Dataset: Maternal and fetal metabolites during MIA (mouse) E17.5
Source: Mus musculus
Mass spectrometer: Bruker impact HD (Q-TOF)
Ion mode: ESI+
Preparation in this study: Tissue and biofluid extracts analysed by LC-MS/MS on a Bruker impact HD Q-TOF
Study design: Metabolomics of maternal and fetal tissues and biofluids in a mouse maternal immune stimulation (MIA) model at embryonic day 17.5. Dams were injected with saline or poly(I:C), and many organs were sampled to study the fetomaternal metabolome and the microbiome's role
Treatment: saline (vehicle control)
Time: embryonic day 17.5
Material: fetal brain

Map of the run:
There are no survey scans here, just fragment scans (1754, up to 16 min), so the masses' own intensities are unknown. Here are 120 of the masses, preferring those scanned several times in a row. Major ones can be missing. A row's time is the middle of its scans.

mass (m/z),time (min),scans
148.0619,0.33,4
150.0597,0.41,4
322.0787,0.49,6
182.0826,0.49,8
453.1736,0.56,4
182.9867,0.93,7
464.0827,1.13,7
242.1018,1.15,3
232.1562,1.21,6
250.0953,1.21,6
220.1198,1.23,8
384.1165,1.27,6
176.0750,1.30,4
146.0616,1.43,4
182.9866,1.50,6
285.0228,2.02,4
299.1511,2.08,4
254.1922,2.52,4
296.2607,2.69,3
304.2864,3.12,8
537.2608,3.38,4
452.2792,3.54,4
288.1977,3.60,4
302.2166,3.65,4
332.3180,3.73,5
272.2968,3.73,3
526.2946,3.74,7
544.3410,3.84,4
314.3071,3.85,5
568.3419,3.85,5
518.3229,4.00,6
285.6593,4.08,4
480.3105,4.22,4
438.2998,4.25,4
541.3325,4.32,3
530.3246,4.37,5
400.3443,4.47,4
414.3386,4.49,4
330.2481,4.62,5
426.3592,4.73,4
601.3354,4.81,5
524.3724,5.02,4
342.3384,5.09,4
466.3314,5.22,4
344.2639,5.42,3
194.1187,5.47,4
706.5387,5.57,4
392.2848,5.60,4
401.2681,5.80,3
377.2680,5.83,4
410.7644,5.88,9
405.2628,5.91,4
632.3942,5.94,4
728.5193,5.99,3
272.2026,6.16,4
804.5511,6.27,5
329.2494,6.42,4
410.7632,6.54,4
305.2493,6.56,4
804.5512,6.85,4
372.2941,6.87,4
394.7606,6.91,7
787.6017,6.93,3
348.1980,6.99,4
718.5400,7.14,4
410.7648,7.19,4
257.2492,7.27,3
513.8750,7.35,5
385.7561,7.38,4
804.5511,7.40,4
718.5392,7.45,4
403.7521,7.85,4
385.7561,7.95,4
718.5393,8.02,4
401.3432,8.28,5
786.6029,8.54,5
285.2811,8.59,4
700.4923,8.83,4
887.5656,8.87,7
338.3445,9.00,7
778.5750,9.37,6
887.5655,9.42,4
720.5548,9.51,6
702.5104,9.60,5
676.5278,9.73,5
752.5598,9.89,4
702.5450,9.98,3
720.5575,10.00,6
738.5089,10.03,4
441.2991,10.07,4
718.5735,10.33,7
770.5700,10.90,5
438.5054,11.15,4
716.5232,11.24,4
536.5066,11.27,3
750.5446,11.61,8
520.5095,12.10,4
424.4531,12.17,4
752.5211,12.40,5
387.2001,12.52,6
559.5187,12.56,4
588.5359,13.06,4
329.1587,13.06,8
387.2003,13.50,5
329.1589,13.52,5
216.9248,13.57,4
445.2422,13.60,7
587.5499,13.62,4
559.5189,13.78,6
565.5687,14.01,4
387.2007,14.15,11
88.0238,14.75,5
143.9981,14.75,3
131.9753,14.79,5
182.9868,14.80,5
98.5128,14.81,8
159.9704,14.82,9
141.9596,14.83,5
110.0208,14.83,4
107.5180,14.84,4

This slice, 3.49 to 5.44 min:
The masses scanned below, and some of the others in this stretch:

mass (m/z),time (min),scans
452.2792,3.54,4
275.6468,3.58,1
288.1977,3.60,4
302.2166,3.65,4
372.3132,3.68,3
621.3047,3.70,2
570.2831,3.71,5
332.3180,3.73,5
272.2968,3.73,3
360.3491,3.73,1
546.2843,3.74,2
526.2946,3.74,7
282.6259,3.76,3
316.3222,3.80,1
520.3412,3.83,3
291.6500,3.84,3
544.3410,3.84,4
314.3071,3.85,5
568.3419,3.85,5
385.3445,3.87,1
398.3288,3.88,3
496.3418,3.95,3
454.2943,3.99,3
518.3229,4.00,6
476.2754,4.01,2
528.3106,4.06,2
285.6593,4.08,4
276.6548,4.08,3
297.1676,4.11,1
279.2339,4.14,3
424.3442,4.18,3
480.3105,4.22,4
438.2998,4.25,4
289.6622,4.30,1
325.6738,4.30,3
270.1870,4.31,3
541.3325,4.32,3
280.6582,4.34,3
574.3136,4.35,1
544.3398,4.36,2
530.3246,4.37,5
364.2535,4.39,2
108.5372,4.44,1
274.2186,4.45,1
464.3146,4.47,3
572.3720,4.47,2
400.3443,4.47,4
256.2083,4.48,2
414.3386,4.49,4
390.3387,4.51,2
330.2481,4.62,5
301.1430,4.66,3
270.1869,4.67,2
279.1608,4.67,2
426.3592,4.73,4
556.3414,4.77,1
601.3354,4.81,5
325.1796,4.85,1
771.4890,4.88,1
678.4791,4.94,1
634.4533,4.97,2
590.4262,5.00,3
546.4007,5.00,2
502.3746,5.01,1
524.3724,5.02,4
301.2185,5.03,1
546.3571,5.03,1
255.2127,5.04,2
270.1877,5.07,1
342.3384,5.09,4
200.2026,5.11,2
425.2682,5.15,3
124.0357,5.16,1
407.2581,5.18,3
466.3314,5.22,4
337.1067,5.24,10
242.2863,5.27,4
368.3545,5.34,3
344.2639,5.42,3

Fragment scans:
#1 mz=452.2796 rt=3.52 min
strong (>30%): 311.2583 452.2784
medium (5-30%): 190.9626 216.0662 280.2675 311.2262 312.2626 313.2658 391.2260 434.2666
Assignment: Lipid: LPE 16:1 (C21H42NO7P, [M+H]+). The chain is known only by its carbons and double bonds.
Annotated peaks:
  280.2675: C18H34NO+ loss of C3H9O6P
  311.2262: C18H31O4+
  311.2583: C19H35O3+ loss of C2H8NO4P
  391.2260: C19H36O6P+ loss of C2H7NO
  434.2666: C21H41NO6P+ loss of H2O
  452.2784: C21H43NO7P+ (precursor)

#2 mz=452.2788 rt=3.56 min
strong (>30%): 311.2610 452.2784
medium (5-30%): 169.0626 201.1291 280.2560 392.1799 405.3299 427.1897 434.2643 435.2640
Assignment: lysophosphatidylethanolamine; LPE 16:1; C21H42NO7P; [M+H]+. The chain is known only by its carbons and double bonds.
Annotated peaks:
  169.0626: C5H14O4P+
  201.1291: C14H17O+
  311.2610: C19H35O3+ loss of C2H8NO4P
  452.2784: C21H43NO7P+ (precursor)

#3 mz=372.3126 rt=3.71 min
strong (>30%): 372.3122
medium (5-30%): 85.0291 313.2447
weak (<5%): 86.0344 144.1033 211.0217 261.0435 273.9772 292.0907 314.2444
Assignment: Ion formula C21H42NO4+; adduct and structure open. (p = 0.99). Likely class: Fatty Acyls.
Annotated peaks:
  85.0291: C4H5O2+
  144.1033: C7H14NO2+
  372.3122: C21H42NO4+ (precursor)

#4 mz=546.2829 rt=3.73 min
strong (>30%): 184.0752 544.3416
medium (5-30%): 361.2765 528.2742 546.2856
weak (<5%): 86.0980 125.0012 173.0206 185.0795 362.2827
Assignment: Probably LPS 20:4, C26H44NO9P, as [M+H]+. (p = 0.88).
Annotated peaks:
  125.0012: C2H6O4P+
  173.0206: C3H10O6P+
  184.0752: C5H15NO4P+
  361.2765: C23H37O3+ loss of C3H8NO6P
  528.2742: C26H43NO8P+ loss of H2O
  546.2856: C26H45NO9P+ (precursor)

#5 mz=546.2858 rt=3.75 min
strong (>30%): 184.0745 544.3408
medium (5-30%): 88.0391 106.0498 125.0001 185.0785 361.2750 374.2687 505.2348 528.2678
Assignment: Probably LPS 20:4, C26H44NO9P, as [M+H]+. (p = 0.87).
Annotated peaks:
  88.0391: C3H6NO2+
  106.0498: C3H8NO3+
  125.0001: C2H6O4P+
  184.0745: C5H15NO4P+
  361.2750: C23H37O3+ loss of C3H8NO6P

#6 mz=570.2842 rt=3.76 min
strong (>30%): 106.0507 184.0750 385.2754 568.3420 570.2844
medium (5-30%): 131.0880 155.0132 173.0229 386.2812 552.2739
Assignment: Probably LPS 22:6, C28H44NO9P, as [M+H]+. (p = 0.87).
Annotated peaks:
  106.0507: C3H8NO3+
  173.0229: C3H10O6P+
  184.0750: C5H15NO4P+
  552.2739: C28H43NO8P+ loss of H2O
  570.2844: C28H45NO9P+ (precursor)

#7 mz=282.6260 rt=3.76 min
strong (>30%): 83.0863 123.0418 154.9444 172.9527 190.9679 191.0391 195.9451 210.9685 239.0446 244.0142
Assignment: No annotation.

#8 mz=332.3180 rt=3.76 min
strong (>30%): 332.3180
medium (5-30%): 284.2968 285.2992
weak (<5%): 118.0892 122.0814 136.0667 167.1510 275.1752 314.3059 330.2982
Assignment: Best ion formula, uncertain: C19H42NO3+. This scan alone may not settle the call.

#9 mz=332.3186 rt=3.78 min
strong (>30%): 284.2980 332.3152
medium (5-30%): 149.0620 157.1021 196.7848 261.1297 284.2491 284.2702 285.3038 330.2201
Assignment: Best ion formula, uncertain: C19H42NO3+. This scan alone may not settle the call.

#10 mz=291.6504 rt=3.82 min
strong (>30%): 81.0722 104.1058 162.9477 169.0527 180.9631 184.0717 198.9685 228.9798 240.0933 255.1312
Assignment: No annotation.

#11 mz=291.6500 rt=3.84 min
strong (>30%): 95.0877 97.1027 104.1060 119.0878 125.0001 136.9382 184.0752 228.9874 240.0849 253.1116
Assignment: No confident match or formula.

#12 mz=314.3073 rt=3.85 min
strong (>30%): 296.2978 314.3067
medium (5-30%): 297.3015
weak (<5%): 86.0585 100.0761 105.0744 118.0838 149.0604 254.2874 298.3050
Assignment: Best ion formula, uncertain: C19H40NO2+. This scan alone may not settle the call. (p = 0.81).
Annotated peaks:
  296.2978: C19H38NO+ loss of H2O
  314.3067: C19H40NO2+ (precursor)

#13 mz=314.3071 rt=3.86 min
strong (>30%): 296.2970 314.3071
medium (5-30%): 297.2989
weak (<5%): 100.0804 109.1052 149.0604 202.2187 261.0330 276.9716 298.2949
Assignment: Best ion formula, uncertain: C19H40NO2+. This scan alone may not settle the call. (p = 0.88).
Annotated peaks:
  296.2970: C19H38NO+ loss of H2O
  314.3071: C19H40NO2+ (precursor)
Ranked candidates for C19H39NO2 [M+H]+:
  2-(methylamino)octadec-4-ene-1,3-diol, CCCCCCCCCCCCCC=CC(O)C(CO)NC (12%)
  not listed (88%)

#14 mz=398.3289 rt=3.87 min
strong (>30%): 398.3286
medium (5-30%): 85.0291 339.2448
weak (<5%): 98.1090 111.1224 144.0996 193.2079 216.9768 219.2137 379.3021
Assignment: Ion formula C23H44NO4+; adduct and structure open. This scan alone may not settle the call.

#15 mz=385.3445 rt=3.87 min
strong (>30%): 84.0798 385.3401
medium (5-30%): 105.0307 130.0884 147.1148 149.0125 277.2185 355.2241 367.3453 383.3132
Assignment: By mass alone: 130.0884 C6H12NO2+.

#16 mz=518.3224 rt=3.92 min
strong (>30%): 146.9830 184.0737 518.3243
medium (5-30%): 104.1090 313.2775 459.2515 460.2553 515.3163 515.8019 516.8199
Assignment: Probably LPC 16:0, C24H50NO7P, as [M+Na]+. (p = 0.81).
Annotated peaks:
  104.1090: C5H14NO+
  146.9830: C2H5NaO4P+
  313.2775: C19H37O3+
  459.2515: C21H41NaO7P+ loss of C3H9N
  518.3243: C24H50NNaO7P+ (precursor)

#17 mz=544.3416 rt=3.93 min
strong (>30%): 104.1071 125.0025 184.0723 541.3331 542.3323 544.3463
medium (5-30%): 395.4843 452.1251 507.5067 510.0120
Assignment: Best ion formula, uncertain: C28H51NO7P+. Much of the strong signal is not assigned to this ion.

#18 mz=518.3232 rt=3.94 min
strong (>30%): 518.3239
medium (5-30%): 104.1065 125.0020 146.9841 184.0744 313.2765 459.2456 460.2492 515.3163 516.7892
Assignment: Probably LPC 16:0, C24H50NO7P, as [M+Na]+. (p = 0.79).
Annotated peaks:
  104.1065: C5H14NO+
  125.0020: C2H6O4P+
  313.2765: C19H37O3+
  460.2492: C20H40NNaO7P+ loss of C4H10
  518.3239: C24H50NNaO7P+ (precursor)

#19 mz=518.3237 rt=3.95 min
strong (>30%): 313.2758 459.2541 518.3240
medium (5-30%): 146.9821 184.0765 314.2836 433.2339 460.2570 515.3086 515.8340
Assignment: A weak lead: LPC 16:0, C24H50NO7P, [M+Na]+. (p = 0.58).
Annotated peaks:
  146.9821: C2H5NaO4P+
  184.0765: C12H10NO+
  313.2758: C19H37O3+
  433.2339: C19H39NaO7P+ loss of C5H11N
  459.2541: C21H41NaO7P+ loss of C3H9N
  518.3240: C24H50NNaO7P+ (precursor)

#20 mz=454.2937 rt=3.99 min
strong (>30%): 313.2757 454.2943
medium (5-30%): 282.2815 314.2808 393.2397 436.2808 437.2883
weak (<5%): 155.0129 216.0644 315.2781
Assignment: Level 3: LPE 16:0 | C21H44NO7P | [M+H]+. Branching and the place of the chain on the backbone are not determined.
Annotated peaks:
  282.2815: C18H36NO+ loss of C3H9O6P
  313.2757: C19H37O3+ loss of C2H8NO4P
  393.2397: C19H38O6P+ loss of C2H7NO
  454.2943: C21H45NO7P+ (precursor)

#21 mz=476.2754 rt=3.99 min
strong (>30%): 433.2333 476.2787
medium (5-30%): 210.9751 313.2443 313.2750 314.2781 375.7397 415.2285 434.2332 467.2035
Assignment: Comes out with scan 20, and together they fit one molecule, C21H44NO7P, as [M+H]+ there and [M+Na]+ here. A weak lead: LPE 16:0, C21H44NO7P, [M+Na]+. (p = 0.51).
Annotated peaks:
  313.2750: C19H37O3+ loss of C2H7NNaO4P
  433.2333: C19H39NaO7P+ loss of C2H5N
  434.2332: C18H38NNaO7P+ loss of C3H6
  476.2787: C21H44NNaO7P+ (precursor)

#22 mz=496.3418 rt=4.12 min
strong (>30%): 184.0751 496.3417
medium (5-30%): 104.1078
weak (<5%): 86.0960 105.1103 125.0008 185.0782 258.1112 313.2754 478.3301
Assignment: Appears at about the same time as scan 16, and the two masses fit one molecule, C24H50NO7P, as [M+Na]+ there and [M+H]+ here. Fragments are those of a lysophosphatidylcholine. Mass fits LPC 16:0, C24H50NO7P, as [M+H]+. Branching and the place of the chain on the backbone are not determined.
Annotated peaks:
  104.1078: C5H14NO+
  125.0008: C2H6O4P+
  184.0751: C5H15NO4P+
  313.2754: C19H37O3+ loss of C5H14NO4P
  478.3301: C24H49NO6P+ loss of H2O
  496.3417: C24H51NO7P+ (precursor)

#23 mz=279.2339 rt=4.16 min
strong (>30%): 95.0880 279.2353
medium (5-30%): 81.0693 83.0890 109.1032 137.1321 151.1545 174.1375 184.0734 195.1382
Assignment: By mass alone: 109.1032 C8H13+.

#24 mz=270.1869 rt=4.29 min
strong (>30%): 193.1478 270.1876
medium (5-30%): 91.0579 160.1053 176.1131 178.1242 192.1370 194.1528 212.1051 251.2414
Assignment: Best ion formula, uncertain: C18H24NO+. This scan alone may not settle the call.

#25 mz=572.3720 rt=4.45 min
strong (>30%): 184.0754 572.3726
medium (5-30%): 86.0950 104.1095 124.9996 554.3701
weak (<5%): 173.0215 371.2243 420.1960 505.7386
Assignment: Ion C30H55NO7P+, likely [M+H]+ of C30H54NO7P; structure open. This scan alone may not settle the call. (p = 0.84).
Annotated peaks:
  124.9996: C2H6O4P+
  173.0215: C3H10O6P+
  572.3726: C30H55NO7P+ (precursor)

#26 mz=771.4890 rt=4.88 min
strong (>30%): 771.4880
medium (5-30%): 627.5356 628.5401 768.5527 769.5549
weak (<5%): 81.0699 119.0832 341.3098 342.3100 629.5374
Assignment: Best ion formula, uncertain: C39H72NaO13+. Another ion of the same compound would help confirm this.

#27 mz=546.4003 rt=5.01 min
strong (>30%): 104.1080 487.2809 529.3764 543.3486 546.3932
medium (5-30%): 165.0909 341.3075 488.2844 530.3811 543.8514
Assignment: Neutral losses: NH3 to 529.3764. By mass alone: 104.1080 C5H14NO+.

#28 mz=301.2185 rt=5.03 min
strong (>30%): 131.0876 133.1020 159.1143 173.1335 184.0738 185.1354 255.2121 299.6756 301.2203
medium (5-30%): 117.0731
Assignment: By mass alone: 173.1335 C13H17+, 133.1020 C10H13+, 131.0876 C10H11+.

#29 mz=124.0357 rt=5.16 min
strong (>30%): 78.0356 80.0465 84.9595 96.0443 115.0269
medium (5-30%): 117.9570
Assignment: Neutral losses: CO2 to 80.0465.

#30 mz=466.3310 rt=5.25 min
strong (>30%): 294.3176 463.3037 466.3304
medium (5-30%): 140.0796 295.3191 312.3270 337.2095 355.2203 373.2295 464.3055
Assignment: Best ion formula, uncertain: C23H49NO6P+.

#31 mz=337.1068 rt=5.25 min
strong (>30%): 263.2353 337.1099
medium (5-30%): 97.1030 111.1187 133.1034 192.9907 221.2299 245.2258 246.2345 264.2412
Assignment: Best ion formula, uncertain: C18H18NaO5+. This scan alone may not settle the call. Much of the strong signal is not assigned to this ion.

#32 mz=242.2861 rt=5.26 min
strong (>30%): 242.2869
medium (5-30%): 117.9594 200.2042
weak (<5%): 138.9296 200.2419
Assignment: Best ion formula, uncertain: C16H36N+.

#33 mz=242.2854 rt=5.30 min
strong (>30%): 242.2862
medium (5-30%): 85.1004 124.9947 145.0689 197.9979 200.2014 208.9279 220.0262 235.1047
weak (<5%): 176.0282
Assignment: Best ion formula, uncertain: C16H36N+.

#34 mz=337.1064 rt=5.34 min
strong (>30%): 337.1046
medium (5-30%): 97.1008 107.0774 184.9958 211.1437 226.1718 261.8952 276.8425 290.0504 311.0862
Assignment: Best ion formula, uncertain: C18H18NaO5+. This scan alone may not settle the call.

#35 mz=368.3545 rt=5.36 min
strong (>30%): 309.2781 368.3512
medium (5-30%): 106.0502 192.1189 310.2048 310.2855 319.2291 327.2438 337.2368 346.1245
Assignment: Best ion formula, uncertain: C23H46NO2+.

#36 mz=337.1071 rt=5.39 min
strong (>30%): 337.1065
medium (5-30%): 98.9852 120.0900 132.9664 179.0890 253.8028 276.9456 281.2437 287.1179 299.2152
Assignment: Best ion formula, uncertain: C18H18NaO5+. This scan alone may not settle the call.

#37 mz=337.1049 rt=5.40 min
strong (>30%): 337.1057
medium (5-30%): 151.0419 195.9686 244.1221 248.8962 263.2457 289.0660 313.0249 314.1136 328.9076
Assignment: Best ion formula, uncertain: C18H18NaO5+. This scan alone may not settle the call.

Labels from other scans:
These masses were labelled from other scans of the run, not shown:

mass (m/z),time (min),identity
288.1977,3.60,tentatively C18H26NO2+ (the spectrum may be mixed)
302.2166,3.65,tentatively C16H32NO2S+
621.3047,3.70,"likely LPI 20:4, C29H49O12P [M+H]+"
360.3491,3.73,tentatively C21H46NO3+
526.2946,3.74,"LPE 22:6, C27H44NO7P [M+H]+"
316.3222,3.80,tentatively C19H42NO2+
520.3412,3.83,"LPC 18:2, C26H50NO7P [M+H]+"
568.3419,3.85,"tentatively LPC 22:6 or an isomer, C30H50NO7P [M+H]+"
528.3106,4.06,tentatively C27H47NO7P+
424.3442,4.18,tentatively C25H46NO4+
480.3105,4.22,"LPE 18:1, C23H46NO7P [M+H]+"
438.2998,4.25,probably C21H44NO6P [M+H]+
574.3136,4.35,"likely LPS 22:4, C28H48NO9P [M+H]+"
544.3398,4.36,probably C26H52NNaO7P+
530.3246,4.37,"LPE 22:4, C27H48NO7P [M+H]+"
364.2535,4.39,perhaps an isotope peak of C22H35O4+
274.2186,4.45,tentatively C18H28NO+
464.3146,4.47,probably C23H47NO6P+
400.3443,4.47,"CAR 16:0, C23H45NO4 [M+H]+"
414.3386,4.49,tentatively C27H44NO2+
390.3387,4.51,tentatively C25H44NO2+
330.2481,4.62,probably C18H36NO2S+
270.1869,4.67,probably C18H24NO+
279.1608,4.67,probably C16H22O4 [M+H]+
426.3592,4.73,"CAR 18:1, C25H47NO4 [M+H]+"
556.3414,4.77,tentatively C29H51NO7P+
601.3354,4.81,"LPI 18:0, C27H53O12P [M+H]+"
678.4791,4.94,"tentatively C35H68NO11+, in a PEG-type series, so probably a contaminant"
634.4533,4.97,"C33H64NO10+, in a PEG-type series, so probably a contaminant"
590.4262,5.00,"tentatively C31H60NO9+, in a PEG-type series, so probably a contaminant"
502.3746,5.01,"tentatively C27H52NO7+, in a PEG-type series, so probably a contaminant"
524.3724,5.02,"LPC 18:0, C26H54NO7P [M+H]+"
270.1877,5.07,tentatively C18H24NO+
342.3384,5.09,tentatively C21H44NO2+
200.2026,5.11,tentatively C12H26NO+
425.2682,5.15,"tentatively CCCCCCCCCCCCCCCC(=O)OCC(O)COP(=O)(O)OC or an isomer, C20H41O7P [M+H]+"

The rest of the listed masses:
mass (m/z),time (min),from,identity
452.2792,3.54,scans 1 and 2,"LPE 16:1, C21H42NO7P [M+H]+"
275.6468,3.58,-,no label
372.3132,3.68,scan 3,C21H42NO4+
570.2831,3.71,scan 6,"likely LPS 22:6, C28H44NO9P [M+H]+"
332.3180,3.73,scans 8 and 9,tentatively C19H42NO3+
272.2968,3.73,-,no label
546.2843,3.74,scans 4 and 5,"likely LPS 20:4, C26H44NO9P [M+H]+"
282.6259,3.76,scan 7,no label
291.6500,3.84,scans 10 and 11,no label
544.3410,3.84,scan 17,tentatively C28H51NO7P+ (the spectrum may be mixed)
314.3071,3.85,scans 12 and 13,tentatively C19H40NO2+
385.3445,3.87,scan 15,no label
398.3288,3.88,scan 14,probably C23H44NO4+
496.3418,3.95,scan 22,"LPC 16:0, C24H50NO7P [M+H]+"
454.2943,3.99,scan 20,"LPE 16:0, C21H44NO7P [M+H]+"
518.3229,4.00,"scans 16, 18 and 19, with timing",probably [M+Na]+ of the molecule that gives 496.3418 (LPC 16:0)
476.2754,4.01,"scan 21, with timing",probably [M+Na]+ of the molecule that gives 454.2943 (LPE 16:0)
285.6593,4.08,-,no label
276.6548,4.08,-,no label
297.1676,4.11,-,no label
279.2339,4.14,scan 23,no label
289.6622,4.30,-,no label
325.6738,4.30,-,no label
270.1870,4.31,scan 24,tentatively C18H24NO+
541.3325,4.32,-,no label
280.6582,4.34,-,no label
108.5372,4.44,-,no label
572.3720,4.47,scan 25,probably C30H54NO7P [M+H]+
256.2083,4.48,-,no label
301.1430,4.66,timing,probably [M+Na]+ of the molecule that gives 279.1608 (C16H22O4)
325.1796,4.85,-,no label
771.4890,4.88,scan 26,tentatively C39H72NaO13+
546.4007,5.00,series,"probably a PEG-type polymer or detergent, in a series with steps of C2H4O"
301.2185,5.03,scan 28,no label
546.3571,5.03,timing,probably [M+Na]+ of the molecule that gives 524.3724 (LPC 18:0)
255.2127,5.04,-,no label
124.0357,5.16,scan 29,no label
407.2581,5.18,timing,probably [M+H-H2O]+ of the molecule that gives 425.2682 (tentatively CCCCCCCCCCCCCCCC(=O)OCC(O)COP(=O)(O)OC or an isomer)
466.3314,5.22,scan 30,tentatively C23H49NO6P+
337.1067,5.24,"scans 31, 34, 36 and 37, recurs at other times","tentatively C18H18NaO5+ (the spectrum may be mixed) (perhaps background, or a peak's tail)"
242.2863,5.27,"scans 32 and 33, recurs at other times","tentatively C16H36N+ (perhaps background, or a peak's tail)"
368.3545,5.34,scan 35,tentatively C23H46NO2+
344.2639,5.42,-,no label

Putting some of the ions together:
- At 3.95 min, 2 masses probably come from one molecule, LPC 16:0 (C24H50NO7P): 496.3418 [M+H]+ and 518.3229 [M+Na]+.
- At 3.99 min, 2 masses probably come from one molecule, LPE 16:0 (C21H44NO7P): 454.2943 [M+H]+ and 476.2754 [M+Na]+.
- At 4.67 min, 2 masses probably come from one molecule, C16H22O4: 279.1608 [M+H]+ and 301.1430 [M+Na]+.
- At 5.02 min, 2 masses probably come from one molecule, LPC 18:0 (C26H54NO7P): 524.3724 [M+H]+ and 546.3571 [M+Na]+.
- At 5.15 min, 2 masses probably come from one molecule, tentatively CCCCCCCCCCCCCCCC(=O)OCC(O)COP(=O)(O)OC or an isomer (C20H41O7P): 425.2682 [M+H]+ and 407.2581 [M+H-H2O]+.